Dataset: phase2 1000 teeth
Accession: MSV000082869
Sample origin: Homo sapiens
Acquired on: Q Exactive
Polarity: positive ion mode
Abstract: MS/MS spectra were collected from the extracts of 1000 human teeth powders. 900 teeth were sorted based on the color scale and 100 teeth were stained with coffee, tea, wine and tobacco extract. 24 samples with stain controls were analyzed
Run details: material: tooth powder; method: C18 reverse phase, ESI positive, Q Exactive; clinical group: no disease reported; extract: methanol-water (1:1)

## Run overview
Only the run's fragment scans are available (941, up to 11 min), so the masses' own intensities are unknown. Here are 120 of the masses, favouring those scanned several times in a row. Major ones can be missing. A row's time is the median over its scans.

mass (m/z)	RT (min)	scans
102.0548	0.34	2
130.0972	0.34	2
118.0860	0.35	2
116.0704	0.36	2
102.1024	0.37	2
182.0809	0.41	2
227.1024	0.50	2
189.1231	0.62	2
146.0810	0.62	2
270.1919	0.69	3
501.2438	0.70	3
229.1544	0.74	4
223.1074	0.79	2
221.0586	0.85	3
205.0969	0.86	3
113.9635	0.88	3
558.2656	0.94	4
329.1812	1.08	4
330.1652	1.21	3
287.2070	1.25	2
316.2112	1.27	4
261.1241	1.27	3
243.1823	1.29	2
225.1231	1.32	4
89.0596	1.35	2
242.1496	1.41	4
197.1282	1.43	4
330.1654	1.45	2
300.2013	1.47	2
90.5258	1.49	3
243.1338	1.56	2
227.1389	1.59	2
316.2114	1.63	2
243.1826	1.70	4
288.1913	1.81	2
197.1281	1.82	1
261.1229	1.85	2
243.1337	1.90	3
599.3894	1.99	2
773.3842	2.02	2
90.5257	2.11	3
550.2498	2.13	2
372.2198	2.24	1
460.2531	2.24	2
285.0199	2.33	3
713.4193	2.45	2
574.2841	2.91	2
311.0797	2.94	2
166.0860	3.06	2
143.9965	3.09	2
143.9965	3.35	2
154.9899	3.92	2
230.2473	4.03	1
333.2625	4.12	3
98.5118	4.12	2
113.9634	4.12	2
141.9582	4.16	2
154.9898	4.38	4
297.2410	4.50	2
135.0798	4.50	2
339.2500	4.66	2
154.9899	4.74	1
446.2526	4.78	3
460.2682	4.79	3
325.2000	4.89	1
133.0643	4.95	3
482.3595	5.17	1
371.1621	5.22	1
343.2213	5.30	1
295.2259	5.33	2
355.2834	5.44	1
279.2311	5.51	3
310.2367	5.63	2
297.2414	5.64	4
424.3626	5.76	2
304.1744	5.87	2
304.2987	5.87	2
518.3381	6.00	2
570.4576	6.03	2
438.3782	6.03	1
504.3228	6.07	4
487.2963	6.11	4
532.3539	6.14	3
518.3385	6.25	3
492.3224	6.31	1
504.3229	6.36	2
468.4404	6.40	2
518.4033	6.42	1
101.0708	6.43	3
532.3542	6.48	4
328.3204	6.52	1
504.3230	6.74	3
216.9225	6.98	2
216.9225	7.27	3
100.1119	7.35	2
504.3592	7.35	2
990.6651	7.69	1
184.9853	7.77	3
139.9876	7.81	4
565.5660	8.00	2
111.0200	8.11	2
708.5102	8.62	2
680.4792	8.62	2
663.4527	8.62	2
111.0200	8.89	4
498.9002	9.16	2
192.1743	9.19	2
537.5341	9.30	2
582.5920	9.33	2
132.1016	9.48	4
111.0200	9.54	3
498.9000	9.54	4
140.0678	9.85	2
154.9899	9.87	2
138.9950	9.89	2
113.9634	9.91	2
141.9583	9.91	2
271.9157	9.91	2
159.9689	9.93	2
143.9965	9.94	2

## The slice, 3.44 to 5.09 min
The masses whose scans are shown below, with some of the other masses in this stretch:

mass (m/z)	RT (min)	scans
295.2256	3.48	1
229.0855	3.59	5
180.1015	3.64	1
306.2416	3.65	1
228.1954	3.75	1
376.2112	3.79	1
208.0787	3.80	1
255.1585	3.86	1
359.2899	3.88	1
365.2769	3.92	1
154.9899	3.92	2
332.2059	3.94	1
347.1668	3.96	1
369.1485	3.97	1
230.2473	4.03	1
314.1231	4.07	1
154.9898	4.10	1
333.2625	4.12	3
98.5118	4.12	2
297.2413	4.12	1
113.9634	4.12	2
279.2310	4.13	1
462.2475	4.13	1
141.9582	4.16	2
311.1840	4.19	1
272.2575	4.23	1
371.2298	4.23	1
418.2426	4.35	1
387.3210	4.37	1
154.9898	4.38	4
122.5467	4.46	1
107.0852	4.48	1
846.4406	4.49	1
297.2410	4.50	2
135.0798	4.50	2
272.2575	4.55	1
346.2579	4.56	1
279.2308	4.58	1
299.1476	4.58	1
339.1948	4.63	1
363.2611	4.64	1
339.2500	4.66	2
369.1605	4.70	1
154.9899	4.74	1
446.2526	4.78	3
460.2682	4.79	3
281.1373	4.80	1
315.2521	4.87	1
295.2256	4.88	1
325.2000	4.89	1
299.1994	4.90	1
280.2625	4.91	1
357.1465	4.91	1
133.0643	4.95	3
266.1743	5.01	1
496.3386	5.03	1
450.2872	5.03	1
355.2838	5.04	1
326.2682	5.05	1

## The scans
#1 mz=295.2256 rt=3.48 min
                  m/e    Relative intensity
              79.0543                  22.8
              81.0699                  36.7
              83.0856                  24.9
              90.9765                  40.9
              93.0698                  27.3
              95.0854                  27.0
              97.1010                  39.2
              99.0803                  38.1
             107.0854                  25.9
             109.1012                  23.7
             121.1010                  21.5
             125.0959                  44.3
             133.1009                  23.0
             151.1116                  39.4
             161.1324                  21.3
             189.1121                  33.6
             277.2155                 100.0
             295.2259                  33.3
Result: Composition C18H31O3+; not identified further. (p = 1.00).
Fragment ions:
295.2259: C18H31O3+ precursor
277.2155: C18H29O2+ (loss of H2O)
161.1324: C12H17+ (loss of C6H14O3)
151.1116: C10H15O+ (loss of C8H16O2)
133.1009: C10H13+ (loss of C8H18O3)
125.0959: C8H13O+ (loss of C10H18O2)
121.1010: C9H13+ (loss of C9H18O3)
109.1012: C8H13+ (loss of C10H18O3)
107.0854: C8H11+ (loss of C10H20O3)
99.0803: C6H11O+ (loss of C12H20O2)
97.1010: C7H13+ (loss of C11H18O3)
95.0854: C7H11+
93.0698: C7H9+
83.0856: C6H11+
81.0699: C6H9+
79.0543: C6H7+

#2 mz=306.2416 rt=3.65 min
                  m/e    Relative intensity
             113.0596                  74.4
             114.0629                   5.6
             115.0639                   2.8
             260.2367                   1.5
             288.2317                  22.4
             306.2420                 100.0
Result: Composition C19H32NO2+; not identified further. (p = 0.94).
Fragment ions:
306.2420: C19H32NO2+ precursor
288.2317: C19H30NO+ (loss of H2O)
113.0596: C6H9O2+ (loss of C13H23N)

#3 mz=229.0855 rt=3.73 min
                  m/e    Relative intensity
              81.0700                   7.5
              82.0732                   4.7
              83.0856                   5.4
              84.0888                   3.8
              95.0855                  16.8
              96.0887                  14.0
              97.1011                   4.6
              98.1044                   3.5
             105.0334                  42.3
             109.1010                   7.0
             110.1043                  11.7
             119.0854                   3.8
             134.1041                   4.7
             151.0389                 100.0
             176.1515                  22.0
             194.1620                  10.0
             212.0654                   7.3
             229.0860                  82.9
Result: Ion C14H13O3+, likely [M+H]+ of C14H12O3; structure open. (p = 0.98).
Chance of each structure for C14H12O3 [M+H]+:
oxybenzone, COc1ccc(C(=O)c2ccccc2)c(O)c1, p=17%
none of these, p=83%
Fragment ions:
229.0860: C14H13O3+ precursor
151.0389: C8H7O3+ (loss of C6H6)
105.0334: C7H5O+ (loss of C7H8O2)
81.0700: C6H9+ (loss of C8H4O3)

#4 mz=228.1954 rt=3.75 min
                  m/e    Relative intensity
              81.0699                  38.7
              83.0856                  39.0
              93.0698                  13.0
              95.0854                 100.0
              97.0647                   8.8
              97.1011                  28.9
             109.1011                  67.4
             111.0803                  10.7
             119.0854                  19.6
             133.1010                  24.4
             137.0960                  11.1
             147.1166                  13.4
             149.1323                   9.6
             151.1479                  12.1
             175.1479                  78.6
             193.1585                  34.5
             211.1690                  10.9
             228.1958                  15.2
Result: Composition C13H26NO2+; not identified further. (p = 1.00).
Fragment ions:
228.1958: C13H26NO2+ precursor
211.1690: C13H23O2+ (loss of NH3)
193.1585: C13H21O+ (loss of H2O + NH3)
175.1479: C13H19+ (loss of 2 H2O + NH3)
151.1479: C11H19+ (loss of C2H7NO2)
149.1323: C11H17+
147.1166: C11H15+
133.1010: C10H13+
119.0854: C9H11+
111.0803: C7H11O+ (loss of C6H15NO)
109.1011: C8H13+ (loss of C5H13NO2)
97.1011: C7H13+ (loss of C6H13NO2)
97.0647: C6H9O+ (loss of C7H17NO)
95.0854: C7H11+ (loss of C6H15NO2)
93.0698: C7H9+
83.0856: C6H11+ (loss of C7H15NO2)
81.0699: C6H9+ (loss of C7H17NO2)

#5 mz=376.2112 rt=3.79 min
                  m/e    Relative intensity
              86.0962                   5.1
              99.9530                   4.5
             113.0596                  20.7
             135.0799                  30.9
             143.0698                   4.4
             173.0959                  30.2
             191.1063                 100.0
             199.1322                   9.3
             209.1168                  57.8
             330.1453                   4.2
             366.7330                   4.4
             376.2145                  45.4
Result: Composition C21H30NO5+; not identified further. (p = 1.00). Class: Benzene and substituted derivatives.
Fragment ions:
376.2145: C21H30NO5+ precursor
209.1168: C12H17O3+ (loss of C9H13NO2)
199.1322: C11H19O3+ (loss of C10H11NO2)
191.1063: C12H15O2+ (loss of C9H15NO3)
173.0959: C12H13O+
143.0698: C7H11O3+
135.0799: C9H11O+
113.0596: C6H9O2+

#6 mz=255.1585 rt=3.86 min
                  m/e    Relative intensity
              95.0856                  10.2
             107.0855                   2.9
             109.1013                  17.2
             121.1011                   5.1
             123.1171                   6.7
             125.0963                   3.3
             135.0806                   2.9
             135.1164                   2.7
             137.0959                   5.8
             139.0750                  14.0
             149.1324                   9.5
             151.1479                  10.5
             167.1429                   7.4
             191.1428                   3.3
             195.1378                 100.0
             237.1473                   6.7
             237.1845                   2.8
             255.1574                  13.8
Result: Composition C14H23O4+; not identified further. (p = 0.99).
Fragment ions:
255.1574: C14H23O4+ precursor
237.1473: C14H21O3+ (loss of H2O)
195.1378: C12H19O2+ (loss of C2H4O2)
167.1429: C11H19O+ (loss of C3H4O3)
151.1479: C11H19+ (loss of C3H4O4)
149.1324: C11H17+ (loss of C3H6O4)
139.0750: C8H11O2+ (loss of C6H12O2)
137.0959: C9H13O+ (loss of C5H10O3)
123.1171: C9H15+ (loss of C5H8O4)
121.1011: C9H13+ (loss of C5H10O4)
109.1013: C8H13+ (loss of C6H10O4)
95.0856: C7H11+ (loss of C7H12O4)

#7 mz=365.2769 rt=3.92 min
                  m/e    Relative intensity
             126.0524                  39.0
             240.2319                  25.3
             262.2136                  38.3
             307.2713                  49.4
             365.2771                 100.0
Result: Lauramidopropyl betaine, CCCCCCCCCCCC(=O)NCCC[N+](C)(C)CC(=O)[O-] or a close isomer (C19H38N2O3, [M+Na]+). (p = 0.94). Class: Carboxylic acids and derivatives.
Fragment ions:
365.2771: C19H38N2NaO3+ precursor
307.2713: C17H36N2NaO+ (loss of C2H2O2)
262.2136: C15H29NNaO+ (loss of C4H9NO2)
240.2319: C15H30NO+ (loss of C4H8NNaO2)
126.0524: C4H9NNaO2+

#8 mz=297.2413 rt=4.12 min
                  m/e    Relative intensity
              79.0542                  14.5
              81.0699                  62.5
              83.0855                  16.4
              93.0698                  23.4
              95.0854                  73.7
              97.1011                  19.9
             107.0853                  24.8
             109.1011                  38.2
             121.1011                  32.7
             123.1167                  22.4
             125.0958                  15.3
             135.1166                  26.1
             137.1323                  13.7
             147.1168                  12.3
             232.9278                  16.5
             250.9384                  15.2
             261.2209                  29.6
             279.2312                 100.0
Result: Composition C18H33O3+; not identified further. (p = 1.00).
Fragment ions:
279.2312: C18H31O2+ (loss of H2O)
261.2209: C18H29O+ (loss of 2 H2O)
147.1168: C11H15+
137.1323: C10H17+ (loss of C8H16O3)
135.1166: C10H15+ (loss of C8H18O3)
125.0958: C8H13O+ (loss of C10H20O2)
123.1167: C9H15+ (loss of C9H18O3)
121.1011: C9H13+ (loss of C9H20O3)
109.1011: C8H13+ (loss of C10H20O3)
107.0853: C8H11+ (loss of C10H22O3)
97.1011: C7H13+
95.0854: C7H11+
93.0698: C7H9+
83.0855: C6H11+
81.0699: C6H9+
79.0542: C6H7+

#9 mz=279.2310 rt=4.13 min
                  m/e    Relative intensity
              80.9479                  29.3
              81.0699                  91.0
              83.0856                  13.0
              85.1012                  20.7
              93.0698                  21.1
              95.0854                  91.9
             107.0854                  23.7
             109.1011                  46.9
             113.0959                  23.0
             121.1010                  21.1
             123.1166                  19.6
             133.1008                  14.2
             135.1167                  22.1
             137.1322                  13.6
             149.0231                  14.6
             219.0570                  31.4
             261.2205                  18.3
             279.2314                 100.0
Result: Composition C18H31O2+; not identified further. (p = 1.00).
Fragment ions:
279.2314: C18H31O2+ precursor
261.2205: C18H29O+ (loss of H2O)
137.1322: C10H17+ (loss of C8H14O2)
135.1167: C10H15+ (loss of C8H16O2)
133.1008: C10H13+ (loss of C8H18O2)
123.1166: C9H15+ (loss of C9H16O2)
121.1010: C9H13+ (loss of C9H18O2)
113.0959: C7H13O+ (loss of C11H18O)
109.1011: C8H13+ (loss of C10H18O2)
107.0854: C8H11+ (loss of C10H20O2)
95.0854: C7H11+ (loss of C11H20O2)
93.0698: C7H9+ (loss of C11H22O2)
85.1012: C6H13+ (loss of C12H18O2)
83.0856: C6H11+ (loss of C12H20O2)
81.0699: C6H9+ (loss of C12H22O2)

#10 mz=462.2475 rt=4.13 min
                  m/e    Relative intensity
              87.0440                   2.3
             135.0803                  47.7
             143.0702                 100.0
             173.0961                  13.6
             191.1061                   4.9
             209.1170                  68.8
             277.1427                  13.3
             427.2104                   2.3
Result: Ion C25H36NO7+, likely [M+NH4]+ of C25H32O7; structure open. (p = 0.99). Class: Benzene and substituted derivatives.
Chance of each structure for C25H32O7 [M+NH4]+:
C=C(C)C(=O)OCC(O)COc1ccc(C(C)(C)c2ccc(OCC(O)CO)cc2)cc1 (in silico), p=23%
none of these, p=77%
Fragment ions:
277.1427: C16H21O4+ (loss of C9H15NO3)
209.1170: C12H17O3+
191.1061: C12H15O2+
173.0961: C12H13O+
143.0702: C7H11O3+
135.0803: C9H11O+

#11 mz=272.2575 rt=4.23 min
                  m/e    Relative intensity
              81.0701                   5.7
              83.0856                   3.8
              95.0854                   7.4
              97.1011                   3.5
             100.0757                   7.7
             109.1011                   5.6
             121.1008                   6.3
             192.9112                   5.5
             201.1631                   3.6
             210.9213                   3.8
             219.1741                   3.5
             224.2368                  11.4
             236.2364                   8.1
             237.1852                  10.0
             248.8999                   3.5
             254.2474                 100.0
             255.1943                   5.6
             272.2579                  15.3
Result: Ion C16H34NO2+, likely [M+H]+ of C16H33NO2; structure open. (p = 0.97).
Fragment ions:
272.2579: C16H34NO2+ precursor
254.2474: C16H32NO+ (loss of H2O)
236.2364: C16H30N+ (loss of 2 H2O)
224.2368: C15H30N+ (loss of CH4O2)
121.1008: C9H13+
109.1011: C8H13+
100.0757: C5H10NO+ (loss of C11H24O)
95.0854: C7H11+
81.0701: C6H9+

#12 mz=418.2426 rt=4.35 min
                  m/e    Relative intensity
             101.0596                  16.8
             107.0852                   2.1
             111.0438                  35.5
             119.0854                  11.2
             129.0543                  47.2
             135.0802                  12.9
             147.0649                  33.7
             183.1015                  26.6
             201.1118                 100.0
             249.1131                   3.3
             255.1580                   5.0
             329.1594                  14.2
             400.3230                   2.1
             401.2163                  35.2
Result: Composition C20H36NO8+; not identified further. (p = 1.00).
Fragment ions:
401.2163: C20H33O8+ (loss of NH3)
329.1594: C16H25O7+ (loss of C4H11NO)
255.1580: C14H23O4+ (loss of C6H13NO4)
201.1118: C10H17O4+
183.1015: C10H15O3+
147.0649: C6H11O4+
135.0802: C9H11O+
129.0543: C6H9O3+
119.0854: C9H11+
111.0438: C6H7O2+
101.0596: C5H9O2+

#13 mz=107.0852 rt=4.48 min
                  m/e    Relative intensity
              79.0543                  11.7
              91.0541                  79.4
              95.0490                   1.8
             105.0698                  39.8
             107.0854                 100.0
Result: Composition C8H11+; not identified further. (p = 1.00).
Chance of each structure for C8H12O [M+H-H2O]+:
2,5-dimethylcyclohexa-2,4-dien-1-ol, CC1=CC=C(C)C(O)C1, p=7%
1,5-dimethylcyclohexa-2,4-dien-1-ol, CC1=CC=CC(C)(O)C1, p=6%
1,4-dimethylcyclohexa-2,4-dien-1-ol, CC1=CCC(C)(O)C=C1, p=5%
none of these, p=82%
Fragment ions:
107.0854: C8H11+ precursor
91.0541: C7H7+ (loss of CH4)
79.0543: C6H7+ (loss of C2H4)

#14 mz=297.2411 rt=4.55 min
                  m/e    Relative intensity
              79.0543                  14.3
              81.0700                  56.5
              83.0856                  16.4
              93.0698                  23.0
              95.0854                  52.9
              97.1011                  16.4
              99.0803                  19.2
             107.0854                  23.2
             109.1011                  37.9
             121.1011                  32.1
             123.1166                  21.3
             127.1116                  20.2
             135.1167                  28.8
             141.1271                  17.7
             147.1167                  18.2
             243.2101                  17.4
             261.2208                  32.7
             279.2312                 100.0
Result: Composition C18H33O3+; not identified further. (p = 1.00).
Fragment ions:
279.2312: C18H31O2+ (loss of H2O)
261.2208: C18H29O+ (loss of 2 H2O)
243.2101: C18H27+ (loss of 3 H2O)
147.1167: C11H15+
141.1271: C9H17O+ (loss of C9H16O2)
135.1167: C10H15+ (loss of C8H18O3)
127.1116: C8H15O+ (loss of C10H18O2)
123.1166: C9H15+ (loss of C9H18O3)
121.1011: C9H13+ (loss of C9H20O3)
109.1011: C8H13+ (loss of C10H20O3)
107.0854: C8H11+ (loss of C10H22O3)
99.0803: C6H11O+ (loss of C12H22O2)
97.1011: C7H13+
95.0854: C7H11+
93.0698: C7H9+
83.0856: C6H11+
81.0700: C6H9+
79.0543: C6H7+

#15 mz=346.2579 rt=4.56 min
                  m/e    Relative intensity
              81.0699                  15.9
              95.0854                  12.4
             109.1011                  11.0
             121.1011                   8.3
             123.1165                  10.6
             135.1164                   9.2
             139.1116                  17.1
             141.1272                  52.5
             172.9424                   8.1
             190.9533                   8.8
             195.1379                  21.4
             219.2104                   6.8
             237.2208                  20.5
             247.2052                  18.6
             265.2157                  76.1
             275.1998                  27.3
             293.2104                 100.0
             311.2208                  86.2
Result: Ion C18H36NO5+, likely [M+NH4]+ of C18H32O5; structure open. (p = 0.92). Class: Fatty Acyls.
Fragment ions:
311.2208: C18H31O4+ (loss of H2O + NH3)
293.2104: C18H29O3+ (loss of 2 H2O + NH3)
275.1998: C18H27O2+
265.2157: C17H29O2+
247.2052: C17H27O+
237.2208: C16H29O+ (loss of C2H7NO4)
219.2104: C16H27+
141.1272: C9H17O+
139.1116: C9H15O+
135.1164: C10H15+
123.1165: C9H15+
121.1011: C9H13+
109.1011: C8H13+
95.0854: C7H11+
81.0699: C6H9+

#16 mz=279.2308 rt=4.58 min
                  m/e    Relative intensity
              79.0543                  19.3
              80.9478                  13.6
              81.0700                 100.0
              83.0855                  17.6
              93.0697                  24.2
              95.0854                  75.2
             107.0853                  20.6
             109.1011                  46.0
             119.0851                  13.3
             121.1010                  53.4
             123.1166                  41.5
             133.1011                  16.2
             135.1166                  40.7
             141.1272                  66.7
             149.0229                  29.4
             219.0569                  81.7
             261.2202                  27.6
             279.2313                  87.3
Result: Composition C18H31O2+; not identified further. (p = 1.00).
Fragment ions:
279.2313: C18H31O2+ precursor
261.2202: C18H29O+ (loss of H2O)
141.1272: C9H17O+ (loss of C9H14O)
135.1166: C10H15+ (loss of C8H16O2)
133.1011: C10H13+ (loss of C8H18O2)
123.1166: C9H15+ (loss of C9H16O2)
121.1010: C9H13+ (loss of C9H18O2)
119.0851: C9H11+ (loss of C9H20O2)
109.1011: C8H13+ (loss of C10H18O2)
107.0853: C8H11+ (loss of C10H20O2)
95.0854: C7H11+ (loss of C11H20O2)
93.0697: C7H9+ (loss of C11H22O2)
83.0855: C6H11+ (loss of C12H20O2)
81.0700: C6H9+ (loss of C12H22O2)
79.0543: C6H7+

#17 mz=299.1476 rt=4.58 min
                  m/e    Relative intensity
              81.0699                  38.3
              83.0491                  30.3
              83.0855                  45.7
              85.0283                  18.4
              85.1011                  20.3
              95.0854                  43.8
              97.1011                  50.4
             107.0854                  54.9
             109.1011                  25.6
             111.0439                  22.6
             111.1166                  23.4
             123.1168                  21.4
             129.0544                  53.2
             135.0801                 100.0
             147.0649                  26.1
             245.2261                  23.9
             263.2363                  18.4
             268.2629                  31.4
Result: Composition C15H23O6+; not identified further. Another ion of the same compound would help confirm this. (p = 0.92).
Fragment ions:
147.0649: C6H11O4+ (loss of C9H12O2)
135.0801: C9H11O+ (loss of C6H12O5)
129.0544: C6H9O3+ (loss of C9H14O3)
123.1168: C9H15+ (loss of C6H8O6)
111.1166: C8H15+ (loss of C7H8O6)
111.0439: C6H7O2+ (loss of C9H16O4)
109.1011: C8H13+ (loss of C7H10O6)
107.0854: C8H11+ (loss of C7H12O6)
97.1011: C7H13+
95.0854: C7H11+
85.1011: C6H13+
85.0283: C4H5O2+
83.0855: C6H11+
83.0491: C5H7O+
81.0699: C6H9+

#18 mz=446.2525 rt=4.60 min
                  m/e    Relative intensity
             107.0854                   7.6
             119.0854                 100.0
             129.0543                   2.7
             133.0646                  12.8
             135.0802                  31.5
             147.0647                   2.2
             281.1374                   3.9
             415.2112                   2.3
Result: Ion C25H36NO6+, likely [M+NH4]+ of C25H32O6; structure open. (p = 0.90).
Chance of each structure for C25H32O6 [M+NH4]+:
Cc1ccc(C2OC(C(O)CO)C3OC(c4ccc(C)c(C)c4)OC(C)C3O2)cc1C, p=13%
Cc1ccc(C2OC3COC(c4ccc(C(C)C)cc4)OC3C(C(O)CO)O2)cc1C, p=9%
Cc1ccc(C2OCC3OC(c4ccc(C(C)C)cc4)OC(C(O)CO)C3O2)cc1C, p=5%
none of these, p=73%
Fragment ions:
135.0802: C9H11O+
133.0646: C9H9O+
119.0854: C9H11+
107.0854: C8H11+

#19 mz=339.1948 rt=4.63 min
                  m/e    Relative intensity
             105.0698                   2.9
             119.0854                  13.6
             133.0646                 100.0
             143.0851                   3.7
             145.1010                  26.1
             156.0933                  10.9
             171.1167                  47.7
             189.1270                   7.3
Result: Composition C22H27O3+; not identified further. (p = 1.00). Class: Benzene and substituted derivatives.
Fragment ions:
189.1270: C13H17O+ (loss of C9H10O2)
171.1167: C13H15+ (loss of C9H12O3)
156.0933: C12H12+•
145.1010: C11H13+ (loss of C11H14O3)
133.0646: C9H9O+
119.0854: C9H11+

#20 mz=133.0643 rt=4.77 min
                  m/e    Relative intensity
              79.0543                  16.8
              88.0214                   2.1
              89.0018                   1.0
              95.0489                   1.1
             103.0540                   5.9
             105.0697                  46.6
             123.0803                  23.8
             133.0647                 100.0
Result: Composition C9H9O+; not identified further. (p = 1.00).
Fragment ions:
133.0647: C9H9O+ precursor
105.0697: C8H9+ (loss of CO)
103.0540: C8H7+ (loss of CH2O)
79.0543: C6H7+ (loss of C3H2O)

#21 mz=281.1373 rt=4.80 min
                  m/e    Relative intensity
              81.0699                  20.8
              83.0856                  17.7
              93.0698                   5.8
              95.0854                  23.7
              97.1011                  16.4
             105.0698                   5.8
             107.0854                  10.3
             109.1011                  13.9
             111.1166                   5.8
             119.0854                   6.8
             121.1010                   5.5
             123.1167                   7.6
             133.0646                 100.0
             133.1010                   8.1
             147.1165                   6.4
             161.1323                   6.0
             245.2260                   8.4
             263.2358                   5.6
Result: Composition C15H21O5+; not identified further. (p = 0.99).
Fragment ions:
161.1323: C12H17+ (loss of C3H4O5)
147.1165: C11H15+ (loss of C4H6O5)
133.1010: C10H13+ (loss of C5H8O5)
133.0646: C9H9O+ (loss of C6H12O4)
123.1167: C9H15+ (loss of C6H6O5)
121.1010: C9H13+ (loss of C6H8O5)
119.0854: C9H11+ (loss of C6H10O5)
111.1166: C8H15+ (loss of C7H6O5)
109.1011: C8H13+ (loss of C7H8O5)
107.0854: C8H11+ (loss of C7H10O5)
105.0698: C8H9+ (loss of C7H12O5)
97.1011: C7H13+ (loss of C8H8O5)
95.0854: C7H11+ (loss of C8H10O5)
93.0698: C7H9+ (loss of C8H12O5)
83.0856: C6H11+ (loss of C9H10O5)
81.0699: C6H9+

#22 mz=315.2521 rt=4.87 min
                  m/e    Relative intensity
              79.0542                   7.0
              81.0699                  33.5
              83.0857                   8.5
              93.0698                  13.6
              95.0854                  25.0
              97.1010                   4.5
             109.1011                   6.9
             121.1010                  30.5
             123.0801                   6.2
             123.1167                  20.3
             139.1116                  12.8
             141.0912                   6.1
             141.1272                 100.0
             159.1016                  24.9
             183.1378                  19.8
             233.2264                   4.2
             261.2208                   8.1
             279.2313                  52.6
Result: Ion C18H35O4+, likely [M+H]+ of C18H34O4; structure open. (p = 0.96).
Fragment ions:
279.2313: C18H31O2+ (loss of 2 H2O)
261.2208: C18H29O+ (loss of 3 H2O)
233.2264: C17H29+
183.1378: C11H19O2+ (loss of C7H16O2)
159.1016: C8H15O3+ (loss of C10H20O)
141.1272: C9H17O+ (loss of C9H18O3)
141.0912: C8H13O2+ (loss of C10H22O2)
139.1116: C9H15O+ (loss of C9H20O3)
123.1167: C9H15+ (loss of C9H20O4)
123.0801: C8H11O+
121.1010: C9H13+
109.1011: C8H13+
97.1010: C7H13+
95.0854: C7H11+
93.0698: C7H9+
83.0857: C6H11+
81.0699: C6H9+
79.0542: C6H7+

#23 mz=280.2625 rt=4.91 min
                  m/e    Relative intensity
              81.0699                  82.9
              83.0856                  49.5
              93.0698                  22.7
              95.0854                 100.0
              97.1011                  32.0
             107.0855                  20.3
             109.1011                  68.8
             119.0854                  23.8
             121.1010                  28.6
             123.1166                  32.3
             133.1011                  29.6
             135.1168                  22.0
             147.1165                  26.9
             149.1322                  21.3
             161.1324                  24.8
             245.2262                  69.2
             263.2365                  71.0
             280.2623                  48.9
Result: Composition C18H34NO+; not identified further. (p = 0.99). Class: Fatty Acyls.
Fragment ions:
280.2623: C18H34NO+ precursor
263.2365: C18H31O+ (loss of NH3)
245.2262: C18H29+ (loss of H2O + NH3)
149.1322: C11H17+ (loss of C7H17NO)
147.1165: C11H15+
135.1168: C10H15+ (loss of C8H19NO)
133.1011: C10H13+
123.1166: C9H15+ (loss of C9H19NO)
121.1010: C9H13+ (loss of C9H21NO)
119.0854: C9H11+
109.1011: C8H13+ (loss of C10H21NO)
107.0855: C8H11+ (loss of C10H23NO)
97.1011: C7H13+ (loss of C11H21NO)
95.0854: C7H11+ (loss of C11H23NO)
93.0698: C7H9+ (loss of C11H25NO)
83.0856: C6H11+ (loss of C12H23NO)
81.0699: C6H9+ (loss of C12H25NO)

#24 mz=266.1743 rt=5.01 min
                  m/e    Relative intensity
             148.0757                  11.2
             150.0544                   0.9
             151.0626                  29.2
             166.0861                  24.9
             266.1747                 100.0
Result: Ion C15H24NO3+, likely [M+H]+ of C15H23NO3; structure open. (p = 1.00).
Chance of each structure for C15H23NO3 [M+H]+:
2-butoxyethyl 4-(dimethylamino)benzoate, CCCCOCCOC(=O)c1ccc(N(C)C)cc1, p=46%
6-hydroxyhexyl 4-(dimethylamino)benzoate, CN(C)c1ccc(C(=O)OCCCCCCO)cc1, p=23%
none of these, p=31%
Fragment ions:
266.1747: C15H24NO3+ precursor
166.0861: C9H12NO2+ (loss of C6H12O)
151.0626: C8H9NO2+•
148.0757: C9H10NO+ (loss of C6H14O2)

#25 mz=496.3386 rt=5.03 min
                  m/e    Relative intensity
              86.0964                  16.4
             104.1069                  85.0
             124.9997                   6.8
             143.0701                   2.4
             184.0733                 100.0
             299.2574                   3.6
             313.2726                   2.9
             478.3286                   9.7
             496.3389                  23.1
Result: Lipid: LPC 16:0 (C24H50NO7P, [M+H]+).
Fragment ions:
496.3389: C24H51NO7P+ precursor
478.3286: C24H49NO6P+ (loss of H2O)
184.0733: C5H15NO4P+
124.9997: C2H6O4P+
104.1069: C5H14NO+
86.0964: C5H12N+

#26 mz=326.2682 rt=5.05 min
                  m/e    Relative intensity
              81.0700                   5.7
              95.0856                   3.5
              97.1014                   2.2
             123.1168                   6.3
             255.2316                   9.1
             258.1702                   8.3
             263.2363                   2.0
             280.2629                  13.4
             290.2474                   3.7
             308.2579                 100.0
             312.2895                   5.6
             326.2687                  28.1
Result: Composition C19H36NO3+; not identified further. (p = 0.98).
Fragment ions:
326.2687: C19H36NO3+ precursor
308.2579: C19H34NO2+ (loss of H2O)
280.2629: C18H34NO+ (loss of CH2O2)
255.2316: C16H31O2+ (loss of C3H5NO)
123.1168: C9H15+
81.0700: C6H9+

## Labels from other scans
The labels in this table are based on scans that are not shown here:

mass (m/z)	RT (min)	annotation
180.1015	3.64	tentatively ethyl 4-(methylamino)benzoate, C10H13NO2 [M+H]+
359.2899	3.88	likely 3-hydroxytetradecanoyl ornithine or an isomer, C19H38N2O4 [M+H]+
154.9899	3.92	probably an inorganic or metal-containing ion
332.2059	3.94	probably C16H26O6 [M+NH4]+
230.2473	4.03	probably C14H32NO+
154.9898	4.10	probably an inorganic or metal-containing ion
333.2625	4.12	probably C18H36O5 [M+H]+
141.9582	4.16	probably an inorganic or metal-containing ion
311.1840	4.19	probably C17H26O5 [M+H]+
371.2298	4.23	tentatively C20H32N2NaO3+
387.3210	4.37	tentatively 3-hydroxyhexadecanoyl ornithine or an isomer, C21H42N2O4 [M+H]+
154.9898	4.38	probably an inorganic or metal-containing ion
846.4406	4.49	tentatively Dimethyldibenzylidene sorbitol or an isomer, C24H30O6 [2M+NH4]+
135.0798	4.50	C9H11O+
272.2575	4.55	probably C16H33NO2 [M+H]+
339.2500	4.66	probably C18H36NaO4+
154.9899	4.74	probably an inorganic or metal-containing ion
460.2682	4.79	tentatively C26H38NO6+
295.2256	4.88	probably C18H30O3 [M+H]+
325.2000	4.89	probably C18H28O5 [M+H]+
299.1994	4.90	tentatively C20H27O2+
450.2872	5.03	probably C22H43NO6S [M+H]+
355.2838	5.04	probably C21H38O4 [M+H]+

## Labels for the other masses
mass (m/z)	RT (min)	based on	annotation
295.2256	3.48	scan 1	C18H31O3+
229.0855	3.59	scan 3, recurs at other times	probably C14H12O3 [M+H]+ (perhaps background, or a peak's tail)
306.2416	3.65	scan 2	C19H32NO2+
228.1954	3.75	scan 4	C13H26NO2+
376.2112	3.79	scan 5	C21H30NO5+
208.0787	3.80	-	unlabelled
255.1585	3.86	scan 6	C14H23O4+
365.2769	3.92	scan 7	Lauramidopropyl betaine or an isomer, C19H38N2O3 [M+Na]+, usually a lab contaminant
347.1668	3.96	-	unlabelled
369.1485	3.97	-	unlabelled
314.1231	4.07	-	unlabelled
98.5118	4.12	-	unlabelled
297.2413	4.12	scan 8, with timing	probably [M+H-2H2O]+ of the molecule that gives 333.2625 (C18H36O5)
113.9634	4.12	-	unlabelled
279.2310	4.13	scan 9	C18H31O2+
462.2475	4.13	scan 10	probably C25H32O7 [M+NH4]+
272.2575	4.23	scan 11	probably C16H33NO2 [M+H]+
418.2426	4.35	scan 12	C20H36NO8+
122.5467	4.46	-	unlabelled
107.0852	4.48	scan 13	C8H11+
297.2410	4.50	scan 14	C18H33O3+
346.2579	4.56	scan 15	probably C18H32O5 [M+NH4]+
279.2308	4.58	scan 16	C18H31O2+
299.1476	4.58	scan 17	probably C15H23O6+
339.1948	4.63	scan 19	C22H27O3+
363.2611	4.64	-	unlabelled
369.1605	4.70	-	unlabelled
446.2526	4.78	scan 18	probably C25H32O6 [M+NH4]+
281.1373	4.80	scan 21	C15H21O5+
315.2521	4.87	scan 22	probably C18H34O4 [M+H]+
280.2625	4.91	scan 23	C18H34NO+
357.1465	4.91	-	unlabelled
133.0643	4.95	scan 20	C9H9O+
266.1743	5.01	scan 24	probably C15H23NO3 [M+H]+
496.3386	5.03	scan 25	LPC 16:0, C24H50NO7P [M+H]+
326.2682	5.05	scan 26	C19H36NO3+

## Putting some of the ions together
- At 4.12 min, 2 masses probably come from one molecule, C18H36O5: 333.2625 [M+H]+ and 297.2413 [M+H-2H2O]+.